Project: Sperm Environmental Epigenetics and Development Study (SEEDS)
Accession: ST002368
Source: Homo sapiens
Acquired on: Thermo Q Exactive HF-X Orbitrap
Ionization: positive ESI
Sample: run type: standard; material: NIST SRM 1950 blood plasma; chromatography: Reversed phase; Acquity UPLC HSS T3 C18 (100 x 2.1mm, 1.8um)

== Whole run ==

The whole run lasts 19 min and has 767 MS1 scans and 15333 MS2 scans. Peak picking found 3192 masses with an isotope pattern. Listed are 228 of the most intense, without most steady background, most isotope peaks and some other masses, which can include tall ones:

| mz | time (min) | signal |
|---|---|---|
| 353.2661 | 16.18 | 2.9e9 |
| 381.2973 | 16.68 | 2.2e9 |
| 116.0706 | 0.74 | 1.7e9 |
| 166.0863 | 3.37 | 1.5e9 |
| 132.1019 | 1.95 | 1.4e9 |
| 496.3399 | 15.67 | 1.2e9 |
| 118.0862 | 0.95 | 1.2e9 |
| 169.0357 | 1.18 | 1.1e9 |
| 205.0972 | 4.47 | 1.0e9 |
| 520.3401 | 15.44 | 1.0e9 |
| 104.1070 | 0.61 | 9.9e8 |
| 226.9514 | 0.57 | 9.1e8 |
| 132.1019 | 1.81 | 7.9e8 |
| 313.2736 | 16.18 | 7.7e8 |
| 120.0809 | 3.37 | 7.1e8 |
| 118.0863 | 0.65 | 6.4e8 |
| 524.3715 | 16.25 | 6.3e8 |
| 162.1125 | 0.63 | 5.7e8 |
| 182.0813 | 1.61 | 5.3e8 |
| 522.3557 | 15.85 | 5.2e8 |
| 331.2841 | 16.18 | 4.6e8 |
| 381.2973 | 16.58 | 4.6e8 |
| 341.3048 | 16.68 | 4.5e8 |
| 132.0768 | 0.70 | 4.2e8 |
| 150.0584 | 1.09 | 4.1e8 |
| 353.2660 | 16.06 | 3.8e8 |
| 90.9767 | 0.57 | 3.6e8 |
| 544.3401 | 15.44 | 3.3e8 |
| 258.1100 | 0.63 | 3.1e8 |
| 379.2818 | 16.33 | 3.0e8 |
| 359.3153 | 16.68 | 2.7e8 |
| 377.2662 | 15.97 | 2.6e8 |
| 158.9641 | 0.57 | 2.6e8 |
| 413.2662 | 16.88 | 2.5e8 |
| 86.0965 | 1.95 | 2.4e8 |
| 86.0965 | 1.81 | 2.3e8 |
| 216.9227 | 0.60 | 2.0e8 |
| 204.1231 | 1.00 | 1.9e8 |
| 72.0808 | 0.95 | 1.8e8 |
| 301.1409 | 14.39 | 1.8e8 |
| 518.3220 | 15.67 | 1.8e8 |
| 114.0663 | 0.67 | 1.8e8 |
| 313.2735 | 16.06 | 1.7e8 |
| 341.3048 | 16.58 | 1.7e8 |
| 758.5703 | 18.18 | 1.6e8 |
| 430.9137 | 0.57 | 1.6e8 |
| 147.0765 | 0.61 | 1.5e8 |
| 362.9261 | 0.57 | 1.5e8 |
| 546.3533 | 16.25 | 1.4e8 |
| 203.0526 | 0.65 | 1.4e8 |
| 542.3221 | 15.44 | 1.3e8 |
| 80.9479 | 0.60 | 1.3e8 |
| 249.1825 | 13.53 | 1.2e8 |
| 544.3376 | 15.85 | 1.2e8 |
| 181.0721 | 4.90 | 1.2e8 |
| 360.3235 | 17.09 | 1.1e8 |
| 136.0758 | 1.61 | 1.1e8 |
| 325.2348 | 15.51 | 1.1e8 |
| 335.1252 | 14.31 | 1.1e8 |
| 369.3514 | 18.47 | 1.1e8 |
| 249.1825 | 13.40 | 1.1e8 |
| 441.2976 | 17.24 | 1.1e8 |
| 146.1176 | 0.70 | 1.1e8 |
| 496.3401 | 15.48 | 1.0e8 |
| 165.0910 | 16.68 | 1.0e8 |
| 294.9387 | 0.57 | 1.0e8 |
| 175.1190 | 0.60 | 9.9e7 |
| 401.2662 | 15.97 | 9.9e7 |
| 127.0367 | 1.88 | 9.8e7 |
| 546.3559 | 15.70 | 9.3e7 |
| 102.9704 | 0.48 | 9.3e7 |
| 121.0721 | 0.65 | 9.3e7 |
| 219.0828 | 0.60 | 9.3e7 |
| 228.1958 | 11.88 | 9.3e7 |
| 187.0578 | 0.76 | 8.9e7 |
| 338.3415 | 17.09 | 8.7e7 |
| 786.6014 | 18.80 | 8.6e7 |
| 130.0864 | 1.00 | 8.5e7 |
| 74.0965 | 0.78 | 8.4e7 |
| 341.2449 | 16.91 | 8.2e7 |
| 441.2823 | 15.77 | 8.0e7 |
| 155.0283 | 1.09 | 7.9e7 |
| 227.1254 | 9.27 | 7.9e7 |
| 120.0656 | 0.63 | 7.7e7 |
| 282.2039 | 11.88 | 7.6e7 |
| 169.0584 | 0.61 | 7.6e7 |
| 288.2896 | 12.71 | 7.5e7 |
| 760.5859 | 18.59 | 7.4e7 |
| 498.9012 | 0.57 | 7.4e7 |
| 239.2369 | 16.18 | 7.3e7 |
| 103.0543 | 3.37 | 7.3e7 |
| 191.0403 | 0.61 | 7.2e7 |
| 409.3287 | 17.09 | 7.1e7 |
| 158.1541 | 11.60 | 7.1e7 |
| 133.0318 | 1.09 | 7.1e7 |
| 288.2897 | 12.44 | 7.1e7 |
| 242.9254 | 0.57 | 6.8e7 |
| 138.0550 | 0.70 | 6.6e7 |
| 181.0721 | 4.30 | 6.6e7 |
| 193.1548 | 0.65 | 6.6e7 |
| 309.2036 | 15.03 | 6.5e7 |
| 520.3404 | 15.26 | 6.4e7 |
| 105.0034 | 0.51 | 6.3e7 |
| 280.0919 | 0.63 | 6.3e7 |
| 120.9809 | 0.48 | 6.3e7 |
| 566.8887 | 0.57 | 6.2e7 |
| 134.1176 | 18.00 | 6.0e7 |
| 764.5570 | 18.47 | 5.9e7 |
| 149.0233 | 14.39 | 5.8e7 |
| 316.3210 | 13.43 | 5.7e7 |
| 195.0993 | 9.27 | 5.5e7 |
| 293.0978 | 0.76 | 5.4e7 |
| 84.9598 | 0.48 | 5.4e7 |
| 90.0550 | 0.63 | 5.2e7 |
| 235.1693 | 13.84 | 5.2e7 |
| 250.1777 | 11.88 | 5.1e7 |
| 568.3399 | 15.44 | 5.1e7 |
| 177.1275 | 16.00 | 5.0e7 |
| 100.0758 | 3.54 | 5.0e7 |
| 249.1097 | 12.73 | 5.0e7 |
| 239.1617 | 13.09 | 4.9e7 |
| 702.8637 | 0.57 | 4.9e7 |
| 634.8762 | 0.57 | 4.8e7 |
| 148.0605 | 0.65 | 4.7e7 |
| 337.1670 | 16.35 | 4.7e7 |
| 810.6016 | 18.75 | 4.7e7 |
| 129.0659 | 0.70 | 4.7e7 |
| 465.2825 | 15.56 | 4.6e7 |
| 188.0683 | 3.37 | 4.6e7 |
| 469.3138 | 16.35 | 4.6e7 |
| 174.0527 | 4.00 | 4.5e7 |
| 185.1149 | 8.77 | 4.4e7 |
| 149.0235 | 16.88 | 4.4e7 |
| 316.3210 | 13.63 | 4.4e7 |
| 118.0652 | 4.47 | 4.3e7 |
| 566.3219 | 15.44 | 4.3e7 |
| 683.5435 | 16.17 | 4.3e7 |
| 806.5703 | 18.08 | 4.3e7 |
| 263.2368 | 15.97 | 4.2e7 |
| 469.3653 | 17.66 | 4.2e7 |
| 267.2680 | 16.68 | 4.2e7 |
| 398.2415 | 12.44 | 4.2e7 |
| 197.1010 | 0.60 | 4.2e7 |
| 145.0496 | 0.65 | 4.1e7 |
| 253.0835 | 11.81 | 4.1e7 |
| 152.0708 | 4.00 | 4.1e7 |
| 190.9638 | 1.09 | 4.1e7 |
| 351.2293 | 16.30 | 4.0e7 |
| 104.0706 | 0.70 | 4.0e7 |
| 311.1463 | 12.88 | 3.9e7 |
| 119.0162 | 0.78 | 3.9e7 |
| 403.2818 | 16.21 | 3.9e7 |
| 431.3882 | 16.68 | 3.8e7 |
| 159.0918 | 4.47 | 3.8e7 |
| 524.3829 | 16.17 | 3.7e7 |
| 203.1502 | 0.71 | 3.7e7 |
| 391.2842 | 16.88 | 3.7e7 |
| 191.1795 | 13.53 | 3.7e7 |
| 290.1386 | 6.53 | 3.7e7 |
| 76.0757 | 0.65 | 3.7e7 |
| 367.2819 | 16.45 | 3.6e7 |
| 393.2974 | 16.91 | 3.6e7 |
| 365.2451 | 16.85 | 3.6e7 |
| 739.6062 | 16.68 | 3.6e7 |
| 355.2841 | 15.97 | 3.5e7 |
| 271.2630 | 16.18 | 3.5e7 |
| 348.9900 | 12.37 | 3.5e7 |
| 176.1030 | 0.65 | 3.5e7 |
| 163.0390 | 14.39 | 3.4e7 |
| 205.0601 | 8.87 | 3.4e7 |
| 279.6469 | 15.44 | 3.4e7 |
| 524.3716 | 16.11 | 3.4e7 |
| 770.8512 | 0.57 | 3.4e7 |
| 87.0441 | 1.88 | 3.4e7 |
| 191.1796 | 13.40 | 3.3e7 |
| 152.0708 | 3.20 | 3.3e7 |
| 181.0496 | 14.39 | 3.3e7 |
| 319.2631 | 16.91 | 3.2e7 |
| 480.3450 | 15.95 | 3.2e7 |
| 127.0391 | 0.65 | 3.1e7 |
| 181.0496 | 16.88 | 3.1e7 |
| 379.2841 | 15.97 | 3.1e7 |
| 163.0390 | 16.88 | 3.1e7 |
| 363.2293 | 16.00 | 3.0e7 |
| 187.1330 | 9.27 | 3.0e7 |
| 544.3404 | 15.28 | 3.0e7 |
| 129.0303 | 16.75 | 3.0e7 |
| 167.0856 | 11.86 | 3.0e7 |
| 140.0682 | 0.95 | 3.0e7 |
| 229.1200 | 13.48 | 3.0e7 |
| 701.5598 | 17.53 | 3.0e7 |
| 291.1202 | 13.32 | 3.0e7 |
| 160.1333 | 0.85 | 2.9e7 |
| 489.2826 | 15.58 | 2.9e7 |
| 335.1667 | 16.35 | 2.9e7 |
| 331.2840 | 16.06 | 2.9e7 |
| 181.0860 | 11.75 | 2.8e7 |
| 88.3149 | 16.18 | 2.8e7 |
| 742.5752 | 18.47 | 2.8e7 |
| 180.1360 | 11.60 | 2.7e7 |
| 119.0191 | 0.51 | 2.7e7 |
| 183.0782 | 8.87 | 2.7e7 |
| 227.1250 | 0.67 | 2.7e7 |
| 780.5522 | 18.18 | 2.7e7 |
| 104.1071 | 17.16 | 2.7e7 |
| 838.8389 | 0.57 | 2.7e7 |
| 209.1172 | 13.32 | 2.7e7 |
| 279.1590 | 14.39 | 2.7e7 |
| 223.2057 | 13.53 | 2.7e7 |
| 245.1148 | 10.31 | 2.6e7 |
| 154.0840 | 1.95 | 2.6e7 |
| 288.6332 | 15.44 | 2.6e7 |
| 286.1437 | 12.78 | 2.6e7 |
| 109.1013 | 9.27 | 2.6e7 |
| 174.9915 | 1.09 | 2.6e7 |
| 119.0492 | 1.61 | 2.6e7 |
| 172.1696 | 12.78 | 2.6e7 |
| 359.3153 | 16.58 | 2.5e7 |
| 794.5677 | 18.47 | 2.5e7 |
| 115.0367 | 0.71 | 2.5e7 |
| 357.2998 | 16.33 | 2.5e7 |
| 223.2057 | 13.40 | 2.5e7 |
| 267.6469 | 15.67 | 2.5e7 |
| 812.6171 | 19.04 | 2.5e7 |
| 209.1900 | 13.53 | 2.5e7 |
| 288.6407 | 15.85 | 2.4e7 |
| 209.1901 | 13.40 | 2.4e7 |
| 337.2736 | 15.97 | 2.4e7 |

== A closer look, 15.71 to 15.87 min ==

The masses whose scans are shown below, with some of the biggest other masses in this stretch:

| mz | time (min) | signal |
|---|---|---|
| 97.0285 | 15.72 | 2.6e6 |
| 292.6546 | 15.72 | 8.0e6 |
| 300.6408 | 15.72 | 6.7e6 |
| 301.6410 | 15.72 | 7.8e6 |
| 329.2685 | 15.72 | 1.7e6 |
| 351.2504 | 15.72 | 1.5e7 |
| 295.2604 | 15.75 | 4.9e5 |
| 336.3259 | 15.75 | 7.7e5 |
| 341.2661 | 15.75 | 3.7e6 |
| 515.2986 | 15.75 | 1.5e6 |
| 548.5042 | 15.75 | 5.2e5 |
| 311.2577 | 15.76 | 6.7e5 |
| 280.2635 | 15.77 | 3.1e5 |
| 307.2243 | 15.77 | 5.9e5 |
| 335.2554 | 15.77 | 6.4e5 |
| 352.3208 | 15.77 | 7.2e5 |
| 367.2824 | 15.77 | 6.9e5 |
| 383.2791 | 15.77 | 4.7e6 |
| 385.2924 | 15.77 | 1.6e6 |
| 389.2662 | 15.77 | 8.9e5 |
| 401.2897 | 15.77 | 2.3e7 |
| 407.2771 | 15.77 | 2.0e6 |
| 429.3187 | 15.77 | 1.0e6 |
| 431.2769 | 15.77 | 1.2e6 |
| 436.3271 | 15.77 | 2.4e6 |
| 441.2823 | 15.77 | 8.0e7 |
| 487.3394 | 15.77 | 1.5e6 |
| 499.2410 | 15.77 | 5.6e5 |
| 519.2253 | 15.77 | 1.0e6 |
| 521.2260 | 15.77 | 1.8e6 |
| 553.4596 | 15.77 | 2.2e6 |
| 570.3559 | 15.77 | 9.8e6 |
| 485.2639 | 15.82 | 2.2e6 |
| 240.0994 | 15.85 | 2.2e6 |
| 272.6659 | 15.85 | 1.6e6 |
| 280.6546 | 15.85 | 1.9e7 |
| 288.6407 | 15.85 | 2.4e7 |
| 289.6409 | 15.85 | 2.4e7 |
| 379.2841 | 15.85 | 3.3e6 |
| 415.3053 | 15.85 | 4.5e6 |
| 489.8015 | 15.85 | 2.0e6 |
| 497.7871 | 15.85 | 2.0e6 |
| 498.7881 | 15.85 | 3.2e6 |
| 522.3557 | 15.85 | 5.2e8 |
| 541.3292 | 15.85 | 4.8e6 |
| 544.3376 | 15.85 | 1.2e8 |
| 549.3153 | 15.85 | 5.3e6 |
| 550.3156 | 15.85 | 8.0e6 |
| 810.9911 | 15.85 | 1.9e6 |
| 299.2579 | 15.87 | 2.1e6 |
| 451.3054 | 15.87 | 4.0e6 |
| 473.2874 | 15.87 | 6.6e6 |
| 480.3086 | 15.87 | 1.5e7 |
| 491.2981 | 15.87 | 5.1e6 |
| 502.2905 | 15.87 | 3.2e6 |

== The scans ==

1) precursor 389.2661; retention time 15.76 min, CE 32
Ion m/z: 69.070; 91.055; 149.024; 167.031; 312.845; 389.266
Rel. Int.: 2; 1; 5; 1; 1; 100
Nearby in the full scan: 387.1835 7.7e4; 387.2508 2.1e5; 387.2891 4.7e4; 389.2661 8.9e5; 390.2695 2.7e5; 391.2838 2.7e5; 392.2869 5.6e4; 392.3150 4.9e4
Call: Ion formula C22H38NaO4+; adduct and structure open. Another ion of the same compound would help confirm this.

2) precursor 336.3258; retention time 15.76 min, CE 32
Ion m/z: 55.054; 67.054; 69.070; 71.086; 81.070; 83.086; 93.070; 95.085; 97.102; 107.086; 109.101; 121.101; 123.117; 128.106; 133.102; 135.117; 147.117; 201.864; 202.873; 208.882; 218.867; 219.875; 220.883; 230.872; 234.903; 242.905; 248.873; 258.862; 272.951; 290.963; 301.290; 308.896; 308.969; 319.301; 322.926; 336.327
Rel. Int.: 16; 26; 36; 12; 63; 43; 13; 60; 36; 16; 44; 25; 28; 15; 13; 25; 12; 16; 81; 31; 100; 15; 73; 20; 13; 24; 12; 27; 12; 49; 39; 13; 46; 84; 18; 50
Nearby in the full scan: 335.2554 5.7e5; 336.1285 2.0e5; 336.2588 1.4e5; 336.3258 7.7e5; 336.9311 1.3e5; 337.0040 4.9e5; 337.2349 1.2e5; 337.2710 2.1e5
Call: Best ion formula, uncertain: C22H42NO+. The spectrum may be mixed.

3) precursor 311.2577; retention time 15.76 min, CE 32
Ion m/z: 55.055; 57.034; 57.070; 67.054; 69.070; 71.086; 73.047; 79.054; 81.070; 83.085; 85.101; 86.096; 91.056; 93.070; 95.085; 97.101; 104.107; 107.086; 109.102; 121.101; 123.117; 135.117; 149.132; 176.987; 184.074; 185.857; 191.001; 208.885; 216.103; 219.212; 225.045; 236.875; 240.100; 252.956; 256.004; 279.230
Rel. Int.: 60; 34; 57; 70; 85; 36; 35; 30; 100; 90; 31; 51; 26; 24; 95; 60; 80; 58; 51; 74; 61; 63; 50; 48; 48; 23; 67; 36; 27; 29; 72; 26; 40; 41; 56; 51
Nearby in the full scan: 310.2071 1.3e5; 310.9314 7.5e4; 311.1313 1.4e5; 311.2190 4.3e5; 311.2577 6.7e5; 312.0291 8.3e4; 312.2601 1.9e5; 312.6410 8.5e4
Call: Low-mass fragments fit 149.132 C11H17+, 135.117 C10H15+, 123.117 C9H15+, 121.101 C9H13+, 107.086 C8H11+, 104.107 C5H14NO+, 97.101 C7H13+, 95.085 C7H11+, 93.070 C7H9+, 86.096 C5H12N+, 85.101 C6H13+, 83.085 C6H11+, 81.070 C6H9+, 79.054 C6H7+, 71.086 C5H11+, 69.070 C5H9+, 67.054 C5H7+, 57.070 C4H9+, 55.055 C4H7+. Formula: undetermined. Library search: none. The spectrum may be mixed.

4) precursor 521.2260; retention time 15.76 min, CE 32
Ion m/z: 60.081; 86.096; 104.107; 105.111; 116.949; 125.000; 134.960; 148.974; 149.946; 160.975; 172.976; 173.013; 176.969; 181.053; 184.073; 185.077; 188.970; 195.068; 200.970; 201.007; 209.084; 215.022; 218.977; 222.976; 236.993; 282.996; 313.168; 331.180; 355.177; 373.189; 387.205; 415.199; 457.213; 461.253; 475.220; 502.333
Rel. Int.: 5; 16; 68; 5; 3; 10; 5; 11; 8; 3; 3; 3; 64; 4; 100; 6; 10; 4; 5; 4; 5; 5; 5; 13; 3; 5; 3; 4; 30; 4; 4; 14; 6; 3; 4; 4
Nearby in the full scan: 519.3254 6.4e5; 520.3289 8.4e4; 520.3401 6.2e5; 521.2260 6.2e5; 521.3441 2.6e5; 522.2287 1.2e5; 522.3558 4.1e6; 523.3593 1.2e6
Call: Low-mass fragments fit 104.107 C5H14NO+, 86.096 C5H12N+. Formula: undetermined. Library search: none.

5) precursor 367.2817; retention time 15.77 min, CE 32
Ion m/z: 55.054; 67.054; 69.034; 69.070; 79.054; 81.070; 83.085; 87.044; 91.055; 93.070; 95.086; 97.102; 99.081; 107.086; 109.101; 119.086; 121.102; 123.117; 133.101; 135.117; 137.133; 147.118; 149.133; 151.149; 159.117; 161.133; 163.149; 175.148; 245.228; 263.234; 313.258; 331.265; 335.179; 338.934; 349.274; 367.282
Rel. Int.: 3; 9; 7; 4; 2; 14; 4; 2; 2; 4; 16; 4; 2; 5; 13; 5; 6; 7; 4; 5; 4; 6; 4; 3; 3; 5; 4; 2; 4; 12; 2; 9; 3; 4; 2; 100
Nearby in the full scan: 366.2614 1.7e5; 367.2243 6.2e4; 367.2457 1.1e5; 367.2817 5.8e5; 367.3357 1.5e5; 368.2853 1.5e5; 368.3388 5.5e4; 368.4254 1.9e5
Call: Low-mass fragments fit 161.133 C12H17+, 159.117 C12H15+, 137.133 C10H17+, 135.117 C10H15+, 133.101 C10H13+, 123.117 C9H15+, 121.102 C9H13+, 119.086 C9H11+, 109.101 C8H13+, 107.086 C8H11+, 97.102 C7H13+, 95.086 C7H11+, 93.070 C7H9+, 91.055 C7H7+, 87.044 C4H7O2+, 83.085 C6H11+, 81.070 C6H9+, 79.054 C6H7+, 69.070 C5H9+, 69.034 C4H5O+, 67.054 C5H7+, 55.054 C4H7+. Formula: undetermined. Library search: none. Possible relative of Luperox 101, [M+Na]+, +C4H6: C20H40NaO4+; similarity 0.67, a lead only.

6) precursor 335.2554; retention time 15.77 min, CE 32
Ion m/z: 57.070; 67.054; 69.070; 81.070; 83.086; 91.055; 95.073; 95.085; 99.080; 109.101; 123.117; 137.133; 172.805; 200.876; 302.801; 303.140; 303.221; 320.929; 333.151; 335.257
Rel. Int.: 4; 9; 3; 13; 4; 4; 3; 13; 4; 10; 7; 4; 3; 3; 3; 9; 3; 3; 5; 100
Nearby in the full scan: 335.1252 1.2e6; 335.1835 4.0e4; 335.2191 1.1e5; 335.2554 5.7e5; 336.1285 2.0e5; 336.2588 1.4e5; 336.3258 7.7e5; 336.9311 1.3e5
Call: Best ion formula, uncertain: C19H36NaO3+. Another ion of the same compound would help confirm this. (p = 0.75) The spectrum may be mixed.
Peak formulas, by exact mass:
- 57.070 = C4H9+
- 67.054 = C5H7+
- 69.070 = C5H9+
- 81.070 = C6H9+
- 83.086 = C6H11+
- 91.055 = C7H7+
- 95.085 = C7H11+
- 99.080 = C6H11O+
- 109.101 = C8H13+
- 123.117 = C9H15+
- 137.133 = C10H17+
- 335.257 = C19H36NaO3+ precursor

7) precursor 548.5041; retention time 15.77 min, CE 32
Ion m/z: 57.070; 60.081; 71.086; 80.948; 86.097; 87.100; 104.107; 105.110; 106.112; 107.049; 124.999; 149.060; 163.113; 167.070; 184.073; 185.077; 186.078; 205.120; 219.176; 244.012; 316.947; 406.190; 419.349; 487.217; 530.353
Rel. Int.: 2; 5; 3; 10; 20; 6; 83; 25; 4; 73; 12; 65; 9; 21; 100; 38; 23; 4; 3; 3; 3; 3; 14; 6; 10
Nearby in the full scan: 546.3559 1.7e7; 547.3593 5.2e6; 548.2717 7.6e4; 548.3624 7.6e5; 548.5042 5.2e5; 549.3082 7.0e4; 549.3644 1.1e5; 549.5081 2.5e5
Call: Low-mass fragments fit 107.049 C7H7O+, 104.107 C5H14NO+, 86.097 C5H12N+, 60.081 C3H10N+. Formula: undetermined. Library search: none. The spectrum may be mixed.

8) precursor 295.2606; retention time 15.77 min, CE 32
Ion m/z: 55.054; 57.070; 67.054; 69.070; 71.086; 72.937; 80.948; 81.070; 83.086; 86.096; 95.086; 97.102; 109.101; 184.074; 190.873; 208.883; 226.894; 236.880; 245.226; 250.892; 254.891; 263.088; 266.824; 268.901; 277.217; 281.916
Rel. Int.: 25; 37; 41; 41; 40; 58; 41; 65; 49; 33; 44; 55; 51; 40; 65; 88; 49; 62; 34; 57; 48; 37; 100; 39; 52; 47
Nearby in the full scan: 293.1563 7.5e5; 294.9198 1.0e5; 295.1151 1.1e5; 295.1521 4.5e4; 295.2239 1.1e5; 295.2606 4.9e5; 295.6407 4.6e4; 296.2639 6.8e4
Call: Likely inorganic or metal-containing ion. A better scan would help confirm this. (p = 0.78)

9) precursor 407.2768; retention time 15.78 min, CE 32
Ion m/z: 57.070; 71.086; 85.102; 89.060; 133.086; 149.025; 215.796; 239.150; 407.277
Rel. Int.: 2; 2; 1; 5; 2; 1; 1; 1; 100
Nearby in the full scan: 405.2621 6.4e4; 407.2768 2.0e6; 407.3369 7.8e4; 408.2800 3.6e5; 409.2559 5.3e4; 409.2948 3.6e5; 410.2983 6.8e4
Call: Best ion formula, uncertain: C22H40NaO5+. Another ion of the same compound would help confirm this. (p = 0.68).
Peak formulas, by exact mass:
- 57.070 = C4H9+
- 71.086 = C5H11+
- 85.102 = C6H13+
- 407.277 = C22H40NaO5+ precursor

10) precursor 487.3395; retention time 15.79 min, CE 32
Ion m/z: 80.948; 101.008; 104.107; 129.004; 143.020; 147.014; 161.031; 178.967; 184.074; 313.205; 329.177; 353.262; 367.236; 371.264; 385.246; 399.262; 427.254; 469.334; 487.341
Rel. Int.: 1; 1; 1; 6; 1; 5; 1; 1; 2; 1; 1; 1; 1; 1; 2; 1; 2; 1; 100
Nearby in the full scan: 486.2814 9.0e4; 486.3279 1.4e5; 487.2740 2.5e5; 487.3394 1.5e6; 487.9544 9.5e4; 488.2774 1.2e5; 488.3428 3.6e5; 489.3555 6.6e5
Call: Best ion formula, uncertain: C28H48NaO5+. Another ion of the same compound would help confirm this.

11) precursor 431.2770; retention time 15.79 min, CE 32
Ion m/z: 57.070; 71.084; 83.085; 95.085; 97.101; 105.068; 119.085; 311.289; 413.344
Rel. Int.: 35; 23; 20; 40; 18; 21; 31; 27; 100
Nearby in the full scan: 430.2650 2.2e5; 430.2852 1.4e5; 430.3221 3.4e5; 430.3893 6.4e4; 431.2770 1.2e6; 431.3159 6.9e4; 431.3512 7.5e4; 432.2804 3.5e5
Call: Low-mass fragments fit 119.085 C9H11+, 97.101 C7H13+, 57.070 C4H9+. Formula: undetermined. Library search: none.

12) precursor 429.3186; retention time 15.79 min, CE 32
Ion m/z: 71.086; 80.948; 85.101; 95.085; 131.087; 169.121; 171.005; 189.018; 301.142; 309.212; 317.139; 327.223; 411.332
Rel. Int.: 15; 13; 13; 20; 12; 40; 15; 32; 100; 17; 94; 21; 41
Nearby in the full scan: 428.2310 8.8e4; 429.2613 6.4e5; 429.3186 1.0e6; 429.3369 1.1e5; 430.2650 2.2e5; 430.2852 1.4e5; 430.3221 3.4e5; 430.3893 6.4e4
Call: Low-mass fragments fit 95.085 C7H11+, 85.101 C6H13+, 71.086 C5H11+. Formula: undetermined. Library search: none.

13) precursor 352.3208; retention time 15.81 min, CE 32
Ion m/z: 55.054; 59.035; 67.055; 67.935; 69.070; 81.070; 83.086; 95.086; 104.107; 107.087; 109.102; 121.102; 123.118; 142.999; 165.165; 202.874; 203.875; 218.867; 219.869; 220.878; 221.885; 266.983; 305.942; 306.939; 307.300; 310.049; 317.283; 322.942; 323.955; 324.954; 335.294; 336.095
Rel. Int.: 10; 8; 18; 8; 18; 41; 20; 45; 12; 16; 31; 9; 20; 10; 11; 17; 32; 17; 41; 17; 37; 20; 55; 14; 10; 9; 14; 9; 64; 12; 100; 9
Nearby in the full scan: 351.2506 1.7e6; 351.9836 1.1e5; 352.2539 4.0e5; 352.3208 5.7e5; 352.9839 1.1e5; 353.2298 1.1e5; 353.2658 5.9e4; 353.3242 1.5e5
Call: Ion formula C22H42NO2+; adduct and structure open. The spectrum may be mixed.

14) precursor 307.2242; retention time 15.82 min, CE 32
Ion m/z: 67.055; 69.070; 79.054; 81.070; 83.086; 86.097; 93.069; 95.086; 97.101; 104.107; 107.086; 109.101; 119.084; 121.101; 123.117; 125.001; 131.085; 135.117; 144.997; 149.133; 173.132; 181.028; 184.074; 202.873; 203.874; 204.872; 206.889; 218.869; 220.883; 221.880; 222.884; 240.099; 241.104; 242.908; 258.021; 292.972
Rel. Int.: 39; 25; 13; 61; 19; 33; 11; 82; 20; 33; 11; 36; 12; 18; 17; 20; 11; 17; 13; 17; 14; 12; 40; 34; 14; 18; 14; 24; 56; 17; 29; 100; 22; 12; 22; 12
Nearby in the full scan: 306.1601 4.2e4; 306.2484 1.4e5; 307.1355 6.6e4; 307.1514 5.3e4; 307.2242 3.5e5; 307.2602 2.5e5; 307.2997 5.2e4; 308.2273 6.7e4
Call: Low-mass fragments fit 123.117 C9H15+, 109.101 C8H13+, 107.086 C8H11+, 104.107 C5H14NO+, 97.101 C7H13+, 95.086 C7H11+, 86.097 C5H12N+, 83.086 C6H11+, 81.070 C6H9+, 79.054 C6H7+, 69.070 C5H9+, 67.055 C5H7+. Formula: undetermined. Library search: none. The spectrum may be mixed.

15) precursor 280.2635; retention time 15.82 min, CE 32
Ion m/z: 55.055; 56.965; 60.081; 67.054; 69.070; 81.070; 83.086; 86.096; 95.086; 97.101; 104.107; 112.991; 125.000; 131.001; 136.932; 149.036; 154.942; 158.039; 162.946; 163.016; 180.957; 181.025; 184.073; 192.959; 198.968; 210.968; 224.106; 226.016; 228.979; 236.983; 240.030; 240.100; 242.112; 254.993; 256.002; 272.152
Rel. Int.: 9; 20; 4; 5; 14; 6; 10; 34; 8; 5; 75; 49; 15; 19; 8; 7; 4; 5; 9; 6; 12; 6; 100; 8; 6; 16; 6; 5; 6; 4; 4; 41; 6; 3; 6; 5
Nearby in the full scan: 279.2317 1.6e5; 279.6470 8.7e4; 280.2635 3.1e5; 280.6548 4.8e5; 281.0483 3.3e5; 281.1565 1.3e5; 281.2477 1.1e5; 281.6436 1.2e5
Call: Low-mass fragments fit 104.107 C5H14NO+, 95.086 C7H11+, 86.096 C5H12N+, 83.086 C6H11+, 81.070 C6H9+, 69.070 C5H9+, 55.055 C4H7+. Formula: undetermined. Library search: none. The spectrum may be mixed.

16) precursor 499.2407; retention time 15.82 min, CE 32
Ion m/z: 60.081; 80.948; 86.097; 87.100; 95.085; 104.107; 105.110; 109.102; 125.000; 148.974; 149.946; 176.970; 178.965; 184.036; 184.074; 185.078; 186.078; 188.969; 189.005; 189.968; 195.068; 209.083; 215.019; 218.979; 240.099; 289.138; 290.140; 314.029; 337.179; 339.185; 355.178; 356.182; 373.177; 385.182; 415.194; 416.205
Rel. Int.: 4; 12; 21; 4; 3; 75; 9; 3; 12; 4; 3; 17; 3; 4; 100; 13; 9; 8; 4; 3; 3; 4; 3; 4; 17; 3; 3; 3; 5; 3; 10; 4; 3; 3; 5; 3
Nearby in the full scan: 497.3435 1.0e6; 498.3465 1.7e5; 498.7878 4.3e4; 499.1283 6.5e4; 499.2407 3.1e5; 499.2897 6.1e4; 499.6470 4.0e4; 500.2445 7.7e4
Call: Low-mass fragments fit 104.107 C5H14NO+, 86.097 C5H12N+. Formula: undetermined. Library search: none.

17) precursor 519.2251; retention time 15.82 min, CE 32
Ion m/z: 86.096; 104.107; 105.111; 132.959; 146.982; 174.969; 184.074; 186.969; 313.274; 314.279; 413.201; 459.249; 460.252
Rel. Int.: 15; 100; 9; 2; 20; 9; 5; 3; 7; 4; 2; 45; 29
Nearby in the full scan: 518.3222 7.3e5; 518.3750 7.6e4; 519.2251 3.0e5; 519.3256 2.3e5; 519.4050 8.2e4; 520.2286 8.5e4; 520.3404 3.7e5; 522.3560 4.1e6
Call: Low-mass fragments fit 104.107 C5H14NO+, 86.096 C5H12N+. Formula: undetermined. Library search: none. The spectrum may be mixed.

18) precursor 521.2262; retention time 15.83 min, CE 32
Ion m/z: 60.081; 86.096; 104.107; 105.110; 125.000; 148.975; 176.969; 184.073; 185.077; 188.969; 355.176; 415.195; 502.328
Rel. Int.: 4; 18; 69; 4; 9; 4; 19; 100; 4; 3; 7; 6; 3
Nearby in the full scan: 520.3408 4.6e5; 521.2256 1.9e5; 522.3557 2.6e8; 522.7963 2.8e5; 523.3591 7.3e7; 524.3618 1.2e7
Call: Low-mass fragments fit 104.107 C5H14NO+, 86.096 C5H12N+. Candidate ion formulas, none certain: C22H38N2O10P+ 0.13. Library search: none. The spectrum may be mixed.

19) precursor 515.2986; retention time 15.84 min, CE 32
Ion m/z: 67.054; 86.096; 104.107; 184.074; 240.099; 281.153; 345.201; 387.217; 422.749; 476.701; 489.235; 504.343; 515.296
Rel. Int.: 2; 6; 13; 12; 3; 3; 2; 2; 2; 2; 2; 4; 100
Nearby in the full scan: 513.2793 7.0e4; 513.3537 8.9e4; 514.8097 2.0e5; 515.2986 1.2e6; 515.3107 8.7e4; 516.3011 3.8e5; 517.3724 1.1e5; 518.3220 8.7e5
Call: Low-mass fragments fit 104.107 C5H14NO+, 86.096 C5H12N+, 67.054 C5H7+. Formula: undetermined. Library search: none.

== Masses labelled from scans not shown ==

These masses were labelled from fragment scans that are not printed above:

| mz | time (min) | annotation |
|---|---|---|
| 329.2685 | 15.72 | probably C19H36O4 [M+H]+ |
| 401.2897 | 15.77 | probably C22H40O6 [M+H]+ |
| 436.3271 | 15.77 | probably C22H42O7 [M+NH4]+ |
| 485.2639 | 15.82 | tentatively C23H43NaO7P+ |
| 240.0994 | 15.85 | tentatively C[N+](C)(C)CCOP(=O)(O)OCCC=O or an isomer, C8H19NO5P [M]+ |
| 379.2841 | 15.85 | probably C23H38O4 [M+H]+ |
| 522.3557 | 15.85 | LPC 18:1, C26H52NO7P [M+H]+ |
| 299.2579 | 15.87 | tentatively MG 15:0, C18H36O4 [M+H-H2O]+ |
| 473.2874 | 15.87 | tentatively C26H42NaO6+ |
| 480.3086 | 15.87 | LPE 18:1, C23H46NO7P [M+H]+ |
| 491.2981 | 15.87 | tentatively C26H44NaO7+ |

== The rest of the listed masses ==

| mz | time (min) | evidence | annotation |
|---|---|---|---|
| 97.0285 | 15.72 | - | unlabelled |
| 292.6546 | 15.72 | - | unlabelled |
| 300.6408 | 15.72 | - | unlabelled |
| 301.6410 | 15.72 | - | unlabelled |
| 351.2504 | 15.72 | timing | probably [M+Na]+ of the molecule that gives 329.2685 (C19H36O4) |
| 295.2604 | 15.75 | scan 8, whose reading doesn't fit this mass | unlabelled |
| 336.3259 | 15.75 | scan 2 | tentatively C22H42NO+ (the spectrum may be mixed) |
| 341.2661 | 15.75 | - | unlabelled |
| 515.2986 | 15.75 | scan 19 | unlabelled |
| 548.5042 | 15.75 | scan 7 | unlabelled |
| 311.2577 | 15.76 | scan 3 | unlabelled |
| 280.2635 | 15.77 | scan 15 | unlabelled |
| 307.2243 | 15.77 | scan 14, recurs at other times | unlabelled (perhaps background, or a peak's tail) |
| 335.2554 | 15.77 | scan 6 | tentatively C19H36NaO3+ (the spectrum may be mixed) |
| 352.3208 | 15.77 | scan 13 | probably C22H42NO2+ (the spectrum may be mixed) |
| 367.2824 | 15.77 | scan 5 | unlabelled |
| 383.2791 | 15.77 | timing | probably [M+H-H2O]+ of the molecule that gives 401.2897 (C22H40O6) |
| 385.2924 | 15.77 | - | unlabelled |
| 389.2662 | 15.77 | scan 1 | probably C22H38NaO4+ |
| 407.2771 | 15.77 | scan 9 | tentatively C22H40NaO5+ |
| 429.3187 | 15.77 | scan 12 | unlabelled |
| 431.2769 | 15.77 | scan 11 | unlabelled |
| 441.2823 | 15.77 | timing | probably [M+Na]+ of the molecule that gives 436.3271 (C22H42O7) |
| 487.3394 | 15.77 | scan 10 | tentatively C28H48NaO5+ |
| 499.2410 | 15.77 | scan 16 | unlabelled |
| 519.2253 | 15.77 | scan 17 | unlabelled |
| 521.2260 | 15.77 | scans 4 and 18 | unlabelled |
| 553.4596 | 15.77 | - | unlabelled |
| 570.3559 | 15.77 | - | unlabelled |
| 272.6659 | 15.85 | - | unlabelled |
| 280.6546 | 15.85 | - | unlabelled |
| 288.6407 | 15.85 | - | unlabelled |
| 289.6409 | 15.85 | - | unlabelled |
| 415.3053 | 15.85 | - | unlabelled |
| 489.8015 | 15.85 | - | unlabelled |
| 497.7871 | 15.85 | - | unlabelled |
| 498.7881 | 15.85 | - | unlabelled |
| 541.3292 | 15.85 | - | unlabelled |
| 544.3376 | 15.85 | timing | probably [M+Na]+ of the molecule that gives 522.3557 (LPC 18:1) |
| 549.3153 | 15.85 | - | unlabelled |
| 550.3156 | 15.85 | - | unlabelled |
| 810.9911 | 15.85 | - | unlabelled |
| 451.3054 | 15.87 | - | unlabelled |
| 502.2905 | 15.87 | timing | probably [M+Na]+ of the molecule that gives 480.3086 (LPE 18:1) |

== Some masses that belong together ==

- At 15.72 min, 2 masses probably come from one molecule, C19H36O4: 329.2685 [M+H]+ and 351.2504 [M+Na]+.
- At 15.77 min, 2 masses probably come from one molecule, C22H40O6: 401.2897 [M+H]+ and 383.2791 [M+H-H2O]+.
- At 15.77 min, 2 masses probably come from one molecule, C22H42O7: 436.3271 [M+NH4]+ and 441.2823 [M+Na]+.
- At 15.85 min, 2 masses probably come from one molecule, LPC 18:1 (C26H52NO7P): 522.3557 [M+H]+ and 544.3376 [M+Na]+.
- At 15.87 min, 2 masses probably come from one molecule, LPE 18:1 (C23H46NO7P): 480.3086 [M+H]+ and 502.2905 [M+Na]+.